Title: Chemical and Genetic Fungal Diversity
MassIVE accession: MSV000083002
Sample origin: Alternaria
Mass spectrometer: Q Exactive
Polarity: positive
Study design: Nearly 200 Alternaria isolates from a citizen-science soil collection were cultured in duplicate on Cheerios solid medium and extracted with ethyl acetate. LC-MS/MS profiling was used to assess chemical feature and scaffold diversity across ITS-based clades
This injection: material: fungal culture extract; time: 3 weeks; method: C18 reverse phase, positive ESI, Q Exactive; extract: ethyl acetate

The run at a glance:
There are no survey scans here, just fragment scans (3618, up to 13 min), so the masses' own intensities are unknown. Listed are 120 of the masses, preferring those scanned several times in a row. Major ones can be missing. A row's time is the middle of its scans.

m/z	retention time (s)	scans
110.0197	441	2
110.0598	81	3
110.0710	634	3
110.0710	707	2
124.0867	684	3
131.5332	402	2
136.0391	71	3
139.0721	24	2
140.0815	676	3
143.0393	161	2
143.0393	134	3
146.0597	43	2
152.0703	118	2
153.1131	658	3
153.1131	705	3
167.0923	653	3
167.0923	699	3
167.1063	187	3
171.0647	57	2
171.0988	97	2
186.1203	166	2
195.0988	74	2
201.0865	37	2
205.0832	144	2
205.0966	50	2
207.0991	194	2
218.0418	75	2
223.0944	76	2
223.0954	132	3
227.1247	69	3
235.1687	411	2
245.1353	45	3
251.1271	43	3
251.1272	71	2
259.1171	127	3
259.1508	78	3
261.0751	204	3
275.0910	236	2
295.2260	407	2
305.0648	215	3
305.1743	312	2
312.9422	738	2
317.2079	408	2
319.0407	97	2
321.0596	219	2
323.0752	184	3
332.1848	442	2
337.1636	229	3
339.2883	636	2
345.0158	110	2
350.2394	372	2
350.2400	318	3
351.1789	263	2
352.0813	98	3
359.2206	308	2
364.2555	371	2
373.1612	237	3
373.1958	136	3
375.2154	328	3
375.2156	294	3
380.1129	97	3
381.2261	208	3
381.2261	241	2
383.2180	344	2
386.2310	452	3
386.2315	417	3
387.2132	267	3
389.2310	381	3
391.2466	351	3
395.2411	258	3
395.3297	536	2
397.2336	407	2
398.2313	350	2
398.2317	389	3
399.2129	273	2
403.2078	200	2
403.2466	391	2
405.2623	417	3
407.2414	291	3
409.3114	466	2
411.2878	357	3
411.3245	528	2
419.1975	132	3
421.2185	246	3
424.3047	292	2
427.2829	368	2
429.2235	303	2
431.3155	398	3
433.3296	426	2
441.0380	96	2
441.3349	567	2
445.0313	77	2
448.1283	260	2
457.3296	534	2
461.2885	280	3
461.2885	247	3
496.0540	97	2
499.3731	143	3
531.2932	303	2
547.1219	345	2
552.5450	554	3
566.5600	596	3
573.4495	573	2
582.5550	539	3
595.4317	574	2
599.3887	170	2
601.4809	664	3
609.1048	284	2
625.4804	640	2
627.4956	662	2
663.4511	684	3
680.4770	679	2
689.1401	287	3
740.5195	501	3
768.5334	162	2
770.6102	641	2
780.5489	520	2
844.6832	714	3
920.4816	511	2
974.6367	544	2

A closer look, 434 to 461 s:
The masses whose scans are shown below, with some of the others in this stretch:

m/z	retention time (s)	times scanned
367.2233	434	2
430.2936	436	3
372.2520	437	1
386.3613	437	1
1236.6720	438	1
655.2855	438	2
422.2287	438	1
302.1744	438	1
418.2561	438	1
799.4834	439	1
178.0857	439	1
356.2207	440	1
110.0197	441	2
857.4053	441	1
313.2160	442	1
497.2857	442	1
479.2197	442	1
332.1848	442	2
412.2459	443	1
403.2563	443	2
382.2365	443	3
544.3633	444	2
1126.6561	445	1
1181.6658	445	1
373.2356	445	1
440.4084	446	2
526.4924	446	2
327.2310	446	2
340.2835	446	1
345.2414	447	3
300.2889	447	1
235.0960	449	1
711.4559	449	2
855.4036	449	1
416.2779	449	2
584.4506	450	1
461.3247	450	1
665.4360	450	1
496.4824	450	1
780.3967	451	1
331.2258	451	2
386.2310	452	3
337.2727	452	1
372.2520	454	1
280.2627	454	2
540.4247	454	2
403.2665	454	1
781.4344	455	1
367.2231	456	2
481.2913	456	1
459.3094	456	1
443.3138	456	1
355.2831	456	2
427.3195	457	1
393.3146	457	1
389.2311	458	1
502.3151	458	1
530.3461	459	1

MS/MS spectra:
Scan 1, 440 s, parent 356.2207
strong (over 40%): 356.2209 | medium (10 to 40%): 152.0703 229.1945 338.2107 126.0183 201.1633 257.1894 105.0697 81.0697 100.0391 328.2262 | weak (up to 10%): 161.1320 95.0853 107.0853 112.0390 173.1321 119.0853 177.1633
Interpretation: Best ion formula, uncertain: C22H30NO3+. Estimated probability 0.76.
Fragment ions: 81.0697: C6H9+; 95.0853: C7H11+; 100.0391: C4H6NO2+; 105.0697: C8H9+; 107.0853: C8H11+; 112.0390: C5H6NO2+; 119.0853: C9H11+; 126.0183: C5H4NO3+; 152.0703: C8H10NO2+; 161.1320: C12H17+; 173.1321: C13H17+; 177.1633: C13H21+; 201.1633: C15H21+; 229.1945: C17H25+; 257.1894: C18H25O+; 328.2262: C21H30NO2+; 338.2107: C22H28NO2+; 356.2209: precursor

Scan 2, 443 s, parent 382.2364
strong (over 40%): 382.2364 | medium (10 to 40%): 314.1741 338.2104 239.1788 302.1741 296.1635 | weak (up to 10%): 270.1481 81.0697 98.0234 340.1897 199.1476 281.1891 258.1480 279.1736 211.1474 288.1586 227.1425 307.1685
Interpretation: Composition C24H32NO3+; not identified further. Estimated probability 1.00.
Fragment ions: 81.0697: C6H9+; 98.0234: C4H4NO2+; 199.1476: C15H19+; 211.1474: C16H19+; 227.1425: C16H19O+; 239.1788: C18H23+; 258.1480: C16H20NO2+; 270.1481: C17H20NO2+; 279.1736: C20H23O+; 281.1891: C20H25O+; 288.1586: C17H22NO3+; 296.1635: C19H22NO2+; 302.1741: C18H24NO3+; 307.1685: C21H23O2+; 314.1741: C19H24NO3+; 338.2104: C22H28NO2+; 340.1897: C21H26NO3+; 382.2364: precursor

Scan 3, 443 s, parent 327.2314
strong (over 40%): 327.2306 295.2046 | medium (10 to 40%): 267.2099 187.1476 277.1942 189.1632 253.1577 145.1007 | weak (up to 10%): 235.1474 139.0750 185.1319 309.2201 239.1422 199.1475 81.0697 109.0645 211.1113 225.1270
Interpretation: Composition C22H31O2+; not identified further. Estimated probability 1.00.
Fragment ions: 81.0697: C6H9+; 109.0645: C7H9O+; 139.0750: C8H11O2+; 145.1007: C11H13+; 185.1319: C14H17+; 187.1476: C14H19+; 189.1632: C14H21+; 199.1475: C15H19+; 211.1113: C15H15O+; 225.1270: C16H17O+; 239.1422: C17H19O+; 253.1577: C18H21O+; 267.2099: C20H27+; 277.1942: C21H25+; 295.2046: C21H27O+; 309.2201: C22H29O+; 327.2306: precursor

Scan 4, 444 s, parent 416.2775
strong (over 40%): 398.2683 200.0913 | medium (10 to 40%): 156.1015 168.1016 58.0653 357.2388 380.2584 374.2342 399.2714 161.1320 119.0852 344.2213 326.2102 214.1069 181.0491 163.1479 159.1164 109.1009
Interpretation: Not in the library, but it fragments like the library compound (CCC(C)c1c(O)c(C(=O)C2C3C(C)CC(C)CC3C=CC2C2(C)OC2C)c(O)n1C) offset by -14.0157 = -CH2. Formula C25H37NO4, [M+H]+. The formula is firmer than the structure.
Fragment ions: 109.1009: C8H13+; 119.0852: C9H11+; 156.1015: C8H14NO2+; 159.1164: C12H15+; 161.1320: C12H17+; 163.1479: C12H19+; 168.1016: C9H14NO2+; 200.0913: C9H14NO4+; 214.1069: C10H16NO4+; 326.2102: C21H28NO2+; 344.2213: C21H30NO3+; 380.2584: C25H34NO2+; 398.2683: C25H36NO3+

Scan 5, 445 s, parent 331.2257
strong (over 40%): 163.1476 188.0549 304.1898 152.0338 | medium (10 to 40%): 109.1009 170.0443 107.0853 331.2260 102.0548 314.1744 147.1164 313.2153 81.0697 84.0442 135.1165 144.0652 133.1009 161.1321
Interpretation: Composition C21H31O3+; not identified further. Estimated probability 0.97.
Fragment ions: 81.0697: C6H9+; 107.0853: C8H11+; 109.1009: C8H13+; 133.1009: C10H13+; 135.1165: C10H15+; 147.1164: C11H15+; 161.1321: C12H17+; 163.1476: C12H19+; 313.2153: C21H29O2+; 331.2260: precursor

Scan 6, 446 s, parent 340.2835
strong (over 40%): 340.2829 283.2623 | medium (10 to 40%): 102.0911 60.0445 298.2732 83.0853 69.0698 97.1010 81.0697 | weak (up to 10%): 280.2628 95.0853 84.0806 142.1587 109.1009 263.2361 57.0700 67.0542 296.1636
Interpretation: Composition C20H38NO3+; not identified further. Estimated probability 0.94.
Fragment ions: 57.0700: C4H9+; 60.0445: C2H6NO+; 67.0542: C5H7+; 69.0698: C5H9+; 81.0697: C6H9+; 83.0853: C6H11+; 84.0806: C5H10N+; 95.0853: C7H11+; 97.1010: C7H13+; 102.0911: C5H12NO+; 109.1009: C8H13+; 142.1587: C9H20N+; 263.2361: C18H31O+; 280.2628: C18H34NO+; 283.2623: C18H35O2+; 298.2732: C18H36NO2+; 340.2829: precursor

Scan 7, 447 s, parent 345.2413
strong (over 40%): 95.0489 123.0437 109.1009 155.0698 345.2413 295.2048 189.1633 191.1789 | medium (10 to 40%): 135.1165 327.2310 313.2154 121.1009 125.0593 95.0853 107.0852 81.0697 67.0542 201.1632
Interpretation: Composition C22H33O3+; not identified further. Estimated probability 1.00. Likely class: Prenol lipids.
Fragment ions: 67.0542: C5H7+; 81.0697: C6H9+; 95.0489: C6H7O+; 95.0853: C7H11+; 107.0852: C8H11+; 109.1009: C8H13+; 123.0437: C7H7O2+; 125.0593: C7H9O2+; 135.1165: C10H15+; 155.0698: C8H11O3+; 189.1633: C14H21+; 191.1789: C14H23+; 201.1632: C15H21+; 295.2048: C21H27O+; 313.2154: C21H29O2+; 327.2310: C22H31O2+; 345.2413: precursor

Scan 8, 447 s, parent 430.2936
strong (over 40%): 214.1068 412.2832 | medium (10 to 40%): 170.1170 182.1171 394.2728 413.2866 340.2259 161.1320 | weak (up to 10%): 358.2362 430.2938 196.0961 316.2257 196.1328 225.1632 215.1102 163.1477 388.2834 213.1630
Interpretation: C26H39NO4, [M+H]+, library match (level 2). SMILES CCC(C)c1c(O)c(C(=O)C2C3C(C)CC(C)CC3C=CC2C2(C)OC2C)c(O)n1C.
Fragment ions: 161.1320: C12H17+; 163.1477: C12H19+; 170.1170: C9H16NO2+; 182.1171: C10H16NO2+; 196.0961: C10H14NO3+; 196.1328: C11H18NO2+; 213.1630: C16H21+; 214.1068: C10H16NO4+; 225.1632: C17H21+; 316.2257: C20H30NO2+; 340.2259: C22H30NO2+; 358.2362: C22H32NO3+; 388.2834: C24H38NO3+; 394.2728: C26H36NO2+; 412.2832: C26H38NO3+; 430.2938: precursor

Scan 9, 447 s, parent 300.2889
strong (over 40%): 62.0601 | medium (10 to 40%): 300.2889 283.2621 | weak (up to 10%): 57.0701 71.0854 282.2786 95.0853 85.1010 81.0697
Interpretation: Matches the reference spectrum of Palmitoylethanolamide. Formula C18H37NO2, ion [M+H]+, structure CCCCCCCCCCCCCCCC(=O)NCCO. Branching and double-bond position are not determined by this spectrum. Compound class: Organic acids and derivatives > Carboximidic acids and derivatives.
Fragment ions: 57.0701: C4H9+; 62.0601: C2H8NO+; 71.0854: C5H11+; 81.0697: C6H9+; 85.1010: C6H13+; 95.0853: C7H11+; 282.2786: C18H36NO+; 283.2621: C18H35O2+; 300.2889: precursor

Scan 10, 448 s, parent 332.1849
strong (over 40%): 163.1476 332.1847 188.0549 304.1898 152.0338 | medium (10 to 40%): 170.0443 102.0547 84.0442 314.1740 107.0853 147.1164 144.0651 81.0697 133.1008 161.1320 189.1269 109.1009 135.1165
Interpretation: Composition C19H26NO4+; not identified further. Estimated probability 1.00.
Fragment ions: 81.0697: C6H9+; 84.0442: C4H6NO+; 102.0547: C4H8NO2+; 107.0853: C8H11+; 109.1009: C8H13+; 133.1008: C10H13+; 135.1165: C10H15+; 144.0651: C6H10NO3+; 147.1164: C11H15+; 152.0338: C7H6NO3+; 161.1320: C12H17+; 163.1476: C12H19+; 170.0443: C7H8NO4+; 189.1269: C13H17O+; 304.1898: C18H26NO3+; 314.1740: C19H24NO3+; 332.1847: precursor

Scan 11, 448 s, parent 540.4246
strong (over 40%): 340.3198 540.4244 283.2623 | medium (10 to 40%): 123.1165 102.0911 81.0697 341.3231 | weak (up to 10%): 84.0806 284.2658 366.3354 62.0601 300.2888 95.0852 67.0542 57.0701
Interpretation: Composition C31H58NO6+; not identified further. Estimated probability 0.99. Likely class: Fatty Acyls.
Fragment ions: 62.0601: C2H8NO+; 81.0697: C6H9+; 84.0806: C5H10N+; 102.0911: C5H12NO+; 123.1165: C9H15+; 283.2623: C18H35O2+; 340.3198: C21H42NO2+; 366.3354: C23H44NO2+; 540.4244: precursor

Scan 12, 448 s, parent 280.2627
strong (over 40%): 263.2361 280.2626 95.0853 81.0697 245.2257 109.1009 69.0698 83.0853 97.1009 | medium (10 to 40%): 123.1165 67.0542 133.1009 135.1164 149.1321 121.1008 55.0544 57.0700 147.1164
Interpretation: Composition C18H34NO+; not identified further. Estimated probability 1.00. Likely class: Fatty Acyls.
Fragment ions: 55.0544: C4H7+; 57.0700: C4H9+; 67.0542: C5H7+; 69.0698: C5H9+; 81.0697: C6H9+; 83.0853: C6H11+; 95.0853: C7H11+; 97.1009: C7H13+; 109.1009: C8H13+; 123.1165: C9H15+; 133.1009: C10H13+; 135.1164: C10H15+; 147.1164: C11H15+; 149.1321: C11H17+; 245.2257: C18H29+; 263.2361: C18H31O+; 280.2626: precursor

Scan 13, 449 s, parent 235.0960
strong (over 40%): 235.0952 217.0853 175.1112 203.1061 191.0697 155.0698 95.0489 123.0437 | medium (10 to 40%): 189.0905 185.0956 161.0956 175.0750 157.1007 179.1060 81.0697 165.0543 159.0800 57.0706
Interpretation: Composition C13H15O4+; not identified further. Estimated probability 1.00.
Fragment ions: 57.0706: C4H9+; 81.0697: C6H9+; 95.0489: C6H7O+; 123.0437: C7H7O2+; 155.0698: C8H11O3+; 157.1007: C12H13+; 159.0800: C11H11O+; 161.0956: C11H13O+; 165.0543: C9H9O3+; 175.0750: C11H11O2+; 179.1060: C11H15O2+; 189.0905: C12H13O2+; 191.0697: C11H11O3+; 217.0853: C13H13O3+; 235.0952: precursor

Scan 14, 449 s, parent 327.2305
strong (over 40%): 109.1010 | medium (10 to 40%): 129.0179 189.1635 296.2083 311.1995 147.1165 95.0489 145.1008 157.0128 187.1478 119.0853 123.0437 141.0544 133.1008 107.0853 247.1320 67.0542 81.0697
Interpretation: Best ion formula, uncertain: C22H31O2+. Estimated probability 0.70.
Fragment ions: 67.0542: C5H7+; 81.0697: C6H9+; 95.0489: C6H7O+; 107.0853: C8H11+; 109.1010: C8H13+; 119.0853: C9H11+; 123.0437: C7H7O2+; 133.1008: C10H13+; 145.1008: C11H13+; 147.1165: C11H15+; 187.1478: C14H19+; 189.1635: C14H21+; 311.1995: C21H27O2+

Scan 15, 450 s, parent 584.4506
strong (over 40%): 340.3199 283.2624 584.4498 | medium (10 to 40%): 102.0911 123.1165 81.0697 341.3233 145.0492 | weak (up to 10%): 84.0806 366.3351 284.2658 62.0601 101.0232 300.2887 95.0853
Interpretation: C33H62NO7+; most likely C33H61NO7 as [M+H]+. No structure assigned. Estimated probability 0.93. Likely class: Fatty Acyls.
Structure candidates for C33H61NO7 [M+H]+, most likely first: 19% CCCCCCCCCCCCCCCC(=O)OCCN1C(C)(C)CC(OC(=O)CCC(=O)OCCO)CC1(C)C (in silico); 81% none of these
Fragment ions: 81.0697: C6H9+; 84.0806: C5H10N+; 102.0911: C5H12NO+; 123.1165: C9H15+; 145.0492: C6H9O4+; 283.2624: C18H35O2+; 340.3199: C21H42NO2+; 366.3351: C23H44NO2+; 584.4498: precursor

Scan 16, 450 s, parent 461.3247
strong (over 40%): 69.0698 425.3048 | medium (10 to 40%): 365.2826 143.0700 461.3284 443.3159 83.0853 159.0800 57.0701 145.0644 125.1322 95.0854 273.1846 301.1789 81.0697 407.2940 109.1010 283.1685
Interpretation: Composition C28H45O5+; not identified further. Estimated probability 0.99.
Fragment ions: 57.0701: C4H9+; 69.0698: C5H9+; 81.0697: C6H9+; 83.0853: C6H11+; 95.0854: C7H11+; 109.1010: C8H13+; 125.1322: C9H17+; 143.0700: C7H11O3+; 145.0644: C10H9O+; 159.0800: C11H11O+; 273.1846: C18H25O2+; 301.1789: C19H25O3+; 365.2826: C26H37O+; 407.2940: C28H39O2+; 425.3048: C28H41O3+; 443.3159: C28H43O4+; 461.3284: precursor

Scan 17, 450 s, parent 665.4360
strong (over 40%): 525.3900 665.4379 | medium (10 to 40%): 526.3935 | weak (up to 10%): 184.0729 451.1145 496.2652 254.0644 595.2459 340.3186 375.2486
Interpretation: Composition C39H62NaO7+; not identified further. Another ion of the same compound would help confirm this. Estimated probability 0.95.
Fragment ions: 525.3900: C32H54NaO4+; 665.4379: precursor

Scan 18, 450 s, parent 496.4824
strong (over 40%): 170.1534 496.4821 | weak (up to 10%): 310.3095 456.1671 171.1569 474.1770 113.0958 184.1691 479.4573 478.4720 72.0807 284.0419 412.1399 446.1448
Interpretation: C30H62N3O2+; most likely C30H61N3O2 as [M+H]+. No structure assigned. Estimated probability 0.92. Likely class: Fatty Acyls.
Structure candidates for C30H61N3O2 [M+H]+, most likely first: 11% CCCCCCCCCCCCCCCC(=O)NCCCCNCCCNC(=O)CCCCCC (in silico); 89% none of these
Fragment ions: 170.1534: C10H20NO+; 310.3095: C20H40NO+; 496.4821: precursor

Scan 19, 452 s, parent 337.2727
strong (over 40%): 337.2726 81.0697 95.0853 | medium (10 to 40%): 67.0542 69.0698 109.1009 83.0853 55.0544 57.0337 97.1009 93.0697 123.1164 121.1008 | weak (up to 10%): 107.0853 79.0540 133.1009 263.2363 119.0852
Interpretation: Composition C21H37O3+; not identified further. Estimated probability 1.00.
Fragment ions: 55.0544: C4H7+; 57.0337: C3H5O+; 67.0542: C5H7+; 69.0698: C5H9+; 79.0540: C6H7+; 81.0697: C6H9+; 83.0853: C6H11+; 93.0697: C7H9+; 95.0853: C7H11+; 97.1009: C7H13+; 107.0853: C8H11+; 109.1009: C8H13+; 119.0852: C9H11+; 123.1164: C9H15+; 133.1009: C10H13+; 263.2363: C18H31O+; 337.2726: precursor

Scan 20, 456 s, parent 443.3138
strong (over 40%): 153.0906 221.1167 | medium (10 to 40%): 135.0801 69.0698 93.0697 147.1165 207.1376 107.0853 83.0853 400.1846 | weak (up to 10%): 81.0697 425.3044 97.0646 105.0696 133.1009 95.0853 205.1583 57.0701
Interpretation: Best ion formula, uncertain: C28H43O4+. Estimated probability 0.73.
Fragment ions: 57.0701: C4H9+; 69.0698: C5H9+; 81.0697: C6H9+; 83.0853: C6H11+; 93.0697: C7H9+; 95.0853: C7H11+; 97.0646: C6H9O+; 105.0696: C8H9+; 107.0853: C8H11+; 133.1009: C10H13+; 135.0801: C9H11O+; 147.1165: C11H15+; 153.0906: C9H13O2+; 205.1583: C14H21O+; 207.1376: C13H19O2+; 221.1167: C13H17O3+; 425.3044: C28H41O3+

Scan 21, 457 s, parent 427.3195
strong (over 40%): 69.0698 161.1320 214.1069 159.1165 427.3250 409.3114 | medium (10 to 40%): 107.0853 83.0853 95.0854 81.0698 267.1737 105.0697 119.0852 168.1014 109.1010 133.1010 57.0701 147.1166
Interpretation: Composition C28H43O3+; not identified further. Estimated probability 1.00.
Structure candidates, most likely first: 7% 5,8-Epidioxyergosta-6,9(11),22-trien-3-ol, CC(C)C(C)C=CC(C)C1CCC2C34C=CC5(CC(O)CCC5(C)C3=CCC12C)OO4 as [M+H]+; 4% 3beta,5alpha,9alpha-trihydroxyergosta-7,22-dien-6-one, CC(C)C(C)C=CC(C)C1CCC2C3=CC(=O)C4(O)CC(O)CCC4(C)C3(O)CCC21C as [M+H-H2O]+; 89% none of these
Fragment ions: 57.0701: C4H9+; 69.0698: C5H9+; 81.0698: C6H9+; 83.0853: C6H11+; 95.0854: C7H11+; 105.0697: C8H9+; 107.0853: C8H11+; 109.1010: C8H13+; 119.0852: C9H11+; 133.1010: C10H13+; 147.1166: C11H15+; 159.1165: C12H15+; 161.1320: C12H17+; 267.1737: C19H23O+

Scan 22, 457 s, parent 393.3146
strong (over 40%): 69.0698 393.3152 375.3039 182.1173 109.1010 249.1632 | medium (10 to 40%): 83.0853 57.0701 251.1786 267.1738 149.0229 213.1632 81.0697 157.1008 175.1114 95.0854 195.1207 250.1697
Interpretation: Composition C28H41O+; not identified further. Estimated probability 0.96. Likely class: Steroids and steroid derivatives.
Fragment ions: 57.0701: C4H9+; 69.0698: C5H9+; 81.0697: C6H9+; 83.0853: C6H11+; 95.0854: C7H11+; 109.1010: C8H13+; 157.1008: C12H13+; 175.1114: C12H15O+; 213.1632: C16H21+; 249.1632: C19H21+; 251.1786: C19H23+; 267.1738: C19H23O+; 375.3039: C28H39+; 393.3152: precursor

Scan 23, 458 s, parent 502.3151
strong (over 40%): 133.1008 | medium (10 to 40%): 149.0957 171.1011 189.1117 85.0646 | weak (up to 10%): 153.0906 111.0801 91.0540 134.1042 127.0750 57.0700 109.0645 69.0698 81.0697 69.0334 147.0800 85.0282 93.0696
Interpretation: Level 3: C29H40O6 | [M+NH4]+ | CCCc1ccc(C2OC(C(O)CO)C3OC(c4ccc(CCC)cc4)OC(CCC)C3O2)cc1 or isomer. Belongs to Benzene and substituted derivatives.
Fragment ions: 85.0646: C5H9O+; 91.0540: C7H7+; 109.0645: C7H9O+; 133.1008: C10H13+; 147.0800: C10H11O+; 149.0957: C10H13O+; 153.0906: C9H13O2+; 171.1011: C9H15O3+; 189.1117: C9H17O4+

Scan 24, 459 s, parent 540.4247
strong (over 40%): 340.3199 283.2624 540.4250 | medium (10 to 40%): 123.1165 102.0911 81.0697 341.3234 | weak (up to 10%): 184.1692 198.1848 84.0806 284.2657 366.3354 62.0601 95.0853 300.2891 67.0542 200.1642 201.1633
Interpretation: C31H58NO6+; most likely C31H57NO6 as [M+H]+. No structure assigned. Estimated probability 0.95. Likely class: Fatty Acyls.
Structure candidates for C31H57NO6 [M+H]+, most likely first: 23% CCCCCCCCCCCCCCCC(=O)OCCN1C(C)(C)CC(OC(=O)CCC(=O)O)CC1(C)C (in silico); 77% none of these
Fragment ions: 62.0601: C2H8NO+; 81.0697: C6H9+; 84.0806: C5H10N+; 102.0911: C5H12NO+; 123.1165: C9H15+; 184.1692: C11H22NO+; 198.1848: C12H24NO+; 283.2624: C18H35O2+; 340.3199: C21H42NO2+; 366.3354: C23H44NO2+; 540.4250: precursor

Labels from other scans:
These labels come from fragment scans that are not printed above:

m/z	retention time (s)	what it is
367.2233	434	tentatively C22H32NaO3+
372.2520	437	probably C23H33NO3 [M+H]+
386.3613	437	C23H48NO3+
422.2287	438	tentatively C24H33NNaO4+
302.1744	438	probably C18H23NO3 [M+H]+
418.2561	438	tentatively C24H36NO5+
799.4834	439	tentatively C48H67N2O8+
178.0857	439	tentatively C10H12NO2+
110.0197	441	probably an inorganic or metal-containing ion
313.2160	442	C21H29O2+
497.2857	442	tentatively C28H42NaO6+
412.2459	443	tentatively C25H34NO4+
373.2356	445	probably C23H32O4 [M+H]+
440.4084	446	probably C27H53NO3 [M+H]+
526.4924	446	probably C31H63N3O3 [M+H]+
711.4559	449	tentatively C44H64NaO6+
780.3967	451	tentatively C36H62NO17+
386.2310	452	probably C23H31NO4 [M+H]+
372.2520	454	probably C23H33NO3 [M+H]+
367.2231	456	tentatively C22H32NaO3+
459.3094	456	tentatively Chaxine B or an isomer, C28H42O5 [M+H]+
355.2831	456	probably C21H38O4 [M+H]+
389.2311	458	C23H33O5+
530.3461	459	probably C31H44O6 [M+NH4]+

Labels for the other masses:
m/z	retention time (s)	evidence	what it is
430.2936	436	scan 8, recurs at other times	putatively CCC(C)c1c(O)c(C(=O)C2C3C(C)CC(C)CC3C=CC2C2(C)OC2C)c(O)n1C, C26H39NO4 [M+H]+ (perhaps background, or a peak's tail)
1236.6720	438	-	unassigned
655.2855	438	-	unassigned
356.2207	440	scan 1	tentatively C22H30NO3+
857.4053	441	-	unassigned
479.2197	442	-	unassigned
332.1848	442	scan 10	C19H26NO4+
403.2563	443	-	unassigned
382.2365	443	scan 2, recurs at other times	C24H32NO3+ (perhaps background, or a peak's tail)
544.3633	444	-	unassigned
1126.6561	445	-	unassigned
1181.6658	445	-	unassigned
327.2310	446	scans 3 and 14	C22H31O2+
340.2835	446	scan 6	C20H38NO3+
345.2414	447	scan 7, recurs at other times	C22H33O3+ (perhaps background, or a peak's tail)
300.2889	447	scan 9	putatively Palmitoylethanolamide or an isomer, C18H37NO2 [M+H]+
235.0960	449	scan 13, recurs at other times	C13H15O4+ (perhaps background, or a peak's tail)
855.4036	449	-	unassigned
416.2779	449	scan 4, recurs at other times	probably C25H37NO4 [M+H]+ (perhaps background, or a peak's tail)
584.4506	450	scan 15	probably C33H61NO7 [M+H]+
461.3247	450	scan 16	C28H45O5+
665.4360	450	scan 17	probably C39H62NaO7+
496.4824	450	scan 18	probably C30H61N3O2 [M+H]+
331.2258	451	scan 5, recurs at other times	C21H31O3+ (perhaps background, or a peak's tail)
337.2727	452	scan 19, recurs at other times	C21H37O3+ (perhaps background, or a peak's tail)
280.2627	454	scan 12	C18H34NO+
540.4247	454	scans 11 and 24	probably C31H57NO6 [M+H]+
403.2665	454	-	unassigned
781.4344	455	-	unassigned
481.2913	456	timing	probably [M+Na]+ of the molecule that gives 459.3094 (tentatively Chaxine B or an isomer)
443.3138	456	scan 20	tentatively C28H43O4+
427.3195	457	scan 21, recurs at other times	C28H43O3+ (perhaps background, or a peak's tail)
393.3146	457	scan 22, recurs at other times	C28H41O+ (perhaps background, or a peak's tail)
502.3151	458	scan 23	tentatively CCCc1ccc(C2OC(C(O)CO)C3OC(c4ccc(CCC)cc4)OC(CCC)C3O2)cc1 or an isomer, C29H40O6 [M+NH4]+

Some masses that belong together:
- At 456 s, 2 masses probably come from one molecule, tentatively Chaxine B or an isomer (C28H42O5): 459.3094 [M+H]+ and 481.2913 [M+Na]+.